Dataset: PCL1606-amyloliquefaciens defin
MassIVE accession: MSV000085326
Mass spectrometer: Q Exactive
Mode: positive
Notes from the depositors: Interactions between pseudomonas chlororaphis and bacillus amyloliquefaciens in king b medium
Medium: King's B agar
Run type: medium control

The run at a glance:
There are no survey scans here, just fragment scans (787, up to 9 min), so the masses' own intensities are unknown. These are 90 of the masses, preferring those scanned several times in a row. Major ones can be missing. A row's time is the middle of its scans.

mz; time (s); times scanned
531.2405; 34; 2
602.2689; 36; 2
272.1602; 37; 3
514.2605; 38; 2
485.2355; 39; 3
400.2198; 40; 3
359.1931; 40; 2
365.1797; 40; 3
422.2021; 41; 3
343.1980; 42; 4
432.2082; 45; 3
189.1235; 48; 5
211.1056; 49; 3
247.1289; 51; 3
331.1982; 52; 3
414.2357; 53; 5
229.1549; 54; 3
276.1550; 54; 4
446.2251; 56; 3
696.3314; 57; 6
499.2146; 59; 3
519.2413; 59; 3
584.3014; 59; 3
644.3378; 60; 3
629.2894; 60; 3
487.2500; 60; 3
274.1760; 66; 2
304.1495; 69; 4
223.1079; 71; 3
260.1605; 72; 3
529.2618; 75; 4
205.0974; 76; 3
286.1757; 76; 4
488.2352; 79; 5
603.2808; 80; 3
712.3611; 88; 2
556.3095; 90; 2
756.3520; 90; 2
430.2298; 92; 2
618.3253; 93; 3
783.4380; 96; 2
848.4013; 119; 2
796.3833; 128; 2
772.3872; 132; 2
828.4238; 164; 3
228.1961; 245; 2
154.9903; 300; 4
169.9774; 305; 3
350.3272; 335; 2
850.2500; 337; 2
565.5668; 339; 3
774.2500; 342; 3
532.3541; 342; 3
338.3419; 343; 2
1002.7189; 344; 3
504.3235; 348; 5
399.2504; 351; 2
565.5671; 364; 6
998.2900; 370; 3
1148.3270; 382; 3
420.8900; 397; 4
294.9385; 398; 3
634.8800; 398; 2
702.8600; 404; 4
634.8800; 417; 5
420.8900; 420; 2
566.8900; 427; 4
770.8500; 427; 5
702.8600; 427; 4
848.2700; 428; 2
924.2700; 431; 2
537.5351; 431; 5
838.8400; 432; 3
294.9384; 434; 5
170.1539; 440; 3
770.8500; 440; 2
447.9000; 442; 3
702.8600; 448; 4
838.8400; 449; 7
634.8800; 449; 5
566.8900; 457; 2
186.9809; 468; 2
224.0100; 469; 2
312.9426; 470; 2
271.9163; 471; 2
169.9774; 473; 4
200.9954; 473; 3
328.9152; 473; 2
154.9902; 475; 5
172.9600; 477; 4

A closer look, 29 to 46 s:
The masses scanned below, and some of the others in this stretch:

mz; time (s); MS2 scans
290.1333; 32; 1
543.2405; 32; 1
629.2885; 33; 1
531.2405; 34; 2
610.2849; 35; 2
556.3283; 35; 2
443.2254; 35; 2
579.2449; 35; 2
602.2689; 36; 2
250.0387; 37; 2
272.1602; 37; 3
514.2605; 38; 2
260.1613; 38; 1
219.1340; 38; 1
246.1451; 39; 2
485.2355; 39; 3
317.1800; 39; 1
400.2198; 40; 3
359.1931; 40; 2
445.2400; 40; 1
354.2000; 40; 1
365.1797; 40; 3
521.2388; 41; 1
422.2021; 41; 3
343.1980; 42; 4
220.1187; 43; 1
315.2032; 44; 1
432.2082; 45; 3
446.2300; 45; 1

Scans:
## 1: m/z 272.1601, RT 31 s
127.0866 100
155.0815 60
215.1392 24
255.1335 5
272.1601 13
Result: Likely Gly-Pro-Val, CC(C)C(NC(=O)C1CCCN1C(=O)CN)C(=O)O or a close isomer (C12H21N3O4, [M+H]+). (p = 0.74)

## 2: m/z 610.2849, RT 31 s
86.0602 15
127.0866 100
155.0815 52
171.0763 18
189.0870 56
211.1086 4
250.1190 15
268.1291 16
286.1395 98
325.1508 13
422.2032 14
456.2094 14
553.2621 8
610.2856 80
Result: Assigned product ions: 250.1190 C12H16N3O3+, 189.0870 C7H13N2O4+, 171.0763 C7H11N2O3+, 155.0815 C7H11N2O2+, 127.0866 C6H11N2O+, 86.0602 C4H8NO+. [M+H]+ of C26H39N7O10; a weak lead is NCC(=O)N1CCCC1C(=O)N1CC(O)CC1C(=O)NCC(=O)N1CCCC1C(=O)N1CC(O)CC1C(=O)NCC(=O)O or something close to it. (p = 0.62)

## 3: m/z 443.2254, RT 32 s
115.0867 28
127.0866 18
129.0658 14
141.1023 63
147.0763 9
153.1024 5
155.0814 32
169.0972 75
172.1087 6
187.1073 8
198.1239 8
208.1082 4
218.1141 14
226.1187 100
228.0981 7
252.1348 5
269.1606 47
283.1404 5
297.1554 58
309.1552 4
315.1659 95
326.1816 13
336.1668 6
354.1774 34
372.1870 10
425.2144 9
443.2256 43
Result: Likely formula C18H30N6O7 ([M+H]+, ion C18H31N6O7+). (p = 0.99).
Ranked candidates for C18H30N6O7 [M+H]+:
CC(N)C(=O)NCC(=O)N1CCCC1C(=O)NC(C)C(=O)NCC(=O)NC(C)C(=O)O (in silico) (0.18)
other (0.82)

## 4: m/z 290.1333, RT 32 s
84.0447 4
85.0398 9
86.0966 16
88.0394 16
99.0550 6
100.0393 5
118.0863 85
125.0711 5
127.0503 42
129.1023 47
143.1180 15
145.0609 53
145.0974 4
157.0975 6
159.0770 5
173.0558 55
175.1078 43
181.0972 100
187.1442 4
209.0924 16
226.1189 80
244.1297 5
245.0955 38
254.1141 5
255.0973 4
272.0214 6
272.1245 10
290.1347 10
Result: Assigned product ions: 226.1189 C10H16N3O3+, 181.0972 C9H13N2O2+, 118.0863 C5H12NO2+. Likely formula C11H19N3O6 ([M+H]+, ion C11H20N3O6+). (p = 0.73)

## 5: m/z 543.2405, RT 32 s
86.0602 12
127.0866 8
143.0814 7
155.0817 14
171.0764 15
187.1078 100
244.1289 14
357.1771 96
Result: Likely formula C22H34N6O10 ([M+H]+, ion C22H35N6O10+). (p = 0.94)

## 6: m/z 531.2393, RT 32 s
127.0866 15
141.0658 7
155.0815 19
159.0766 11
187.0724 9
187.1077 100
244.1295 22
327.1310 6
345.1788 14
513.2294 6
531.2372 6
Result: Assigned product ions: 244.1295 C10H18N3O4+, 187.1077 C8H15N2O3+, 155.0815 C7H11N2O2+. Likely formula C21H34N6O10 ([M+H]+, ion C21H35N6O10+). (p = 0.98)

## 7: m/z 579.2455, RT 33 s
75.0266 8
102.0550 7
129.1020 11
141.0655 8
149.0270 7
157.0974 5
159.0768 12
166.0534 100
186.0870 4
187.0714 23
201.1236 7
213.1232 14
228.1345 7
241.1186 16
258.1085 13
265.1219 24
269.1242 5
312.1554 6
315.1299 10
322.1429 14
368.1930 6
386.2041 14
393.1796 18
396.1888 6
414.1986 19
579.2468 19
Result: Likely formula C22H38N6O10S ([M+H]+, ion C22H39N6O10S+). (p = 0.81)

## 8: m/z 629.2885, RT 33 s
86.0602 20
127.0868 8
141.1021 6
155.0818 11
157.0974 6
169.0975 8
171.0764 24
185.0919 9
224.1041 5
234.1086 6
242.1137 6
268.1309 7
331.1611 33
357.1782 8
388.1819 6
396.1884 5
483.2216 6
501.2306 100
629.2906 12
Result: Likely formula C25H40N8O11 ([M+H]+, ion C25H41N8O11+). A better scan would help confirm this. (p = 0.72).
Ranked candidates for C25H40N8O11 [M+H]+:
CC(C)C(NC(=O)C1CCCN1C(=O)CNC(=O)C(CCC(N)=O)NC(=O)C(CC(=O)O)NC(=O)CN)C(=O)NCC(=O)O (in silico) (0.12)
other (0.88)

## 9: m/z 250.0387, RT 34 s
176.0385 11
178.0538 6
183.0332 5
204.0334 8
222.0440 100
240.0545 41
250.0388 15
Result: Probably not a sample metabolite as such: calcium adduct ion, CaC10H12NO4+. (p = 0.94)

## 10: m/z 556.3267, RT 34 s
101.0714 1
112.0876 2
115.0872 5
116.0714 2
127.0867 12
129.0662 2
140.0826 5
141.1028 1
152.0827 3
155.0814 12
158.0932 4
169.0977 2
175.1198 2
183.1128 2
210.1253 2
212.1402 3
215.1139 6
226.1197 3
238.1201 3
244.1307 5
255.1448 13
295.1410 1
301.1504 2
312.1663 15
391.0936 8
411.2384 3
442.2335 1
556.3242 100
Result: Low-mass fragments fit 141.1028 C7H13N2O+, 116.0714 C5H10NO2+, 115.0872 C5H11N2O+, 101.0714 C4H9N2O+. Formula: undetermined. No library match.

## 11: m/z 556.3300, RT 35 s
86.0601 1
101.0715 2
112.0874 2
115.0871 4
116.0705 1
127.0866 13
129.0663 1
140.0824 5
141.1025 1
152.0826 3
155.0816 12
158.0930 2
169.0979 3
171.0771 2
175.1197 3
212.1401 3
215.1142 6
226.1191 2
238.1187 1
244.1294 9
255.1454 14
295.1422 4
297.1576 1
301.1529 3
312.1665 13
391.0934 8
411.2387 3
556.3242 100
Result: Low-mass fragments fit 116.0705 C5H10NO2+, 115.0871 C5H11N2O+, 101.0715 C4H9N2O+, 86.0601 C4H8NO+. Formula: undetermined. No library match.

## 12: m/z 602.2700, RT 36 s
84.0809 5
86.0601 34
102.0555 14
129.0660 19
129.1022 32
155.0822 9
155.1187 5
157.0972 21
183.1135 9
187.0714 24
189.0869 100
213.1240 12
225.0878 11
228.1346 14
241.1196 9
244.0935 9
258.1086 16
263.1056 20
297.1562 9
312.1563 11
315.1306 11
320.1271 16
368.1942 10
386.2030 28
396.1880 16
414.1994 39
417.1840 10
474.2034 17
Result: Low-mass fragments fit 102.0555 C4H8NO2+, 86.0601 C4H8NO+, 84.0809 C5H10N+. Formula: undetermined. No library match.

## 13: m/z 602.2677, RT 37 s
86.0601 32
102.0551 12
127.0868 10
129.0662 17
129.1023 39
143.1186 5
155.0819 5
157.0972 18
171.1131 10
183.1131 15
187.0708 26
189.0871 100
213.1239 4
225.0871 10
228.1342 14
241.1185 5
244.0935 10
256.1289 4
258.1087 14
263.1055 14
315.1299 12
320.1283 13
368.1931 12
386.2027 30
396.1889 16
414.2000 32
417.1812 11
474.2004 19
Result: Low-mass fragments fit 102.0551 C4H8NO2+, 86.0601 C4H8NO+. Formula: undetermined. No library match.

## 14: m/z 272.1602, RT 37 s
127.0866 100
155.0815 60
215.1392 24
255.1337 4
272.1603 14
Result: Peaks explained: 155.0815 C7H11N2O2+, 127.0866 C6H11N2O+. Likely Gly-Pro-Val, CC(C)C(NC(=O)C1CCCN1C(=O)CN)C(=O)O or a close isomer (C12H21N3O4, [M+H]+). (p = 0.74)

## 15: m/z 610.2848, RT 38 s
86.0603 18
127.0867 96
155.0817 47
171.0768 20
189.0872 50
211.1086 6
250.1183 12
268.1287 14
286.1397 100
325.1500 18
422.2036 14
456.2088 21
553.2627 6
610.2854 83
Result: Peaks explained: 155.0817 C7H11N2O2+, 127.0867 C6H11N2O+. [M+H]+ of C26H39N7O10; a weak lead is NCC(=O)N1CCCC1C(=O)N1CC(O)CC1C(=O)NCC(=O)N1CCCC1C(=O)N1CC(O)CC1C(=O)NCC(=O)O or something close to it. (p = 0.62)

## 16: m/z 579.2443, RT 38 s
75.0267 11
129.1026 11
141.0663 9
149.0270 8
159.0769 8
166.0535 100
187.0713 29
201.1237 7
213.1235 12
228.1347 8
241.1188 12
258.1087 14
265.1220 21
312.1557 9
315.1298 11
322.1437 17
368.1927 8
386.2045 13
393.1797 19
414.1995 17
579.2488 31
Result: Likely formula C22H38N6O10S ([M+H]+, ion C22H39N6O10S+). (p = 0.81)

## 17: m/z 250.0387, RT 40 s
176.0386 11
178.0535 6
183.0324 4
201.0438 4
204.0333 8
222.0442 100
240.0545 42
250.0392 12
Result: Probably not a sample metabolite as such: calcium adduct ion, CaC10H12NO4+. (p = 0.76)

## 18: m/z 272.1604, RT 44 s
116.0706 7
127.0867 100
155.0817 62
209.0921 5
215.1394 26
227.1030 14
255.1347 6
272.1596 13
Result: Neutral losses: C2H7N to 227.1030. Peaks explained: 227.1030 C10H15N2O4+, 215.1394 C10H19N2O3+, 155.0817 C7H11N2O2+, 127.0867 C6H11N2O+. Likely Gly-Pro-Val, CC(C)C(NC(=O)C1CCCN1C(=O)CN)C(=O)O or a close isomer (C12H21N3O4, [M+H]+). (p = 0.74)

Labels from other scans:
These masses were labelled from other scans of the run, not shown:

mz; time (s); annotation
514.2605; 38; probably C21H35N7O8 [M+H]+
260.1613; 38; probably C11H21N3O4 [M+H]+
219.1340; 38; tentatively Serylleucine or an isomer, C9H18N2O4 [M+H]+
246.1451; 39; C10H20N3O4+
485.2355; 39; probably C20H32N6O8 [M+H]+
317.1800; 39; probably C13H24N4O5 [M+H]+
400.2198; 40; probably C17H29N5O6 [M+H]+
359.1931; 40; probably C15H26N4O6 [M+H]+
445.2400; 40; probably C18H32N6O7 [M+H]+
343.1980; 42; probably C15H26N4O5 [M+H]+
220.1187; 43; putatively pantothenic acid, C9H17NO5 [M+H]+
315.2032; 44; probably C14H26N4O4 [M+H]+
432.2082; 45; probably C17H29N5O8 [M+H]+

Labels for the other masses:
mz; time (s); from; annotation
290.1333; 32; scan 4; probably C11H19N3O6 [M+H]+
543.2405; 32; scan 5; probably C22H34N6O10 [M+H]+
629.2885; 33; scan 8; probably C25H40N8O11 [M+H]+
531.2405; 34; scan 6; probably C21H34N6O10 [M+H]+
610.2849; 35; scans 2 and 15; tentatively NCC(=O)N1CCCC1C(=O)N1CC(O)CC1C(=O)NCC(=O)N1CCCC1C(=O)N1CC(O)CC1C(=O)NCC(=O)O or an isomer, C26H39N7O10 [M+H]+
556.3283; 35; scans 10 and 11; unknown
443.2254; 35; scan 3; probably C18H30N6O7 [M+H]+
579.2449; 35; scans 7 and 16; probably C22H38N6O10S [M+H]+
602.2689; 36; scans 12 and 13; unknown
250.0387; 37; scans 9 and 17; probably a calcium adduct ion
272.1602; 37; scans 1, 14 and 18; likely Gly-Pro-Val or an isomer, C12H21N3O4 [M+H]+
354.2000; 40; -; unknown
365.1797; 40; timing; probably [M+Na]+ of the molecule that gives 343.1980 (C15H26N4O5)
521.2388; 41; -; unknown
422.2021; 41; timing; probably [M+Na]+ of the molecule that gives 400.2198 (C17H29N5O6)
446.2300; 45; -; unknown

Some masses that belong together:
- At 40 s, 2 masses probably come from one molecule, C17H29N5O6: 400.2198 [M+H]+ and 422.2021 [M+Na]+.
- At 42 s, 2 masses probably come from one molecule, C15H26N4O5: 343.1980 [M+H]+ and 365.1797 [M+Na]+.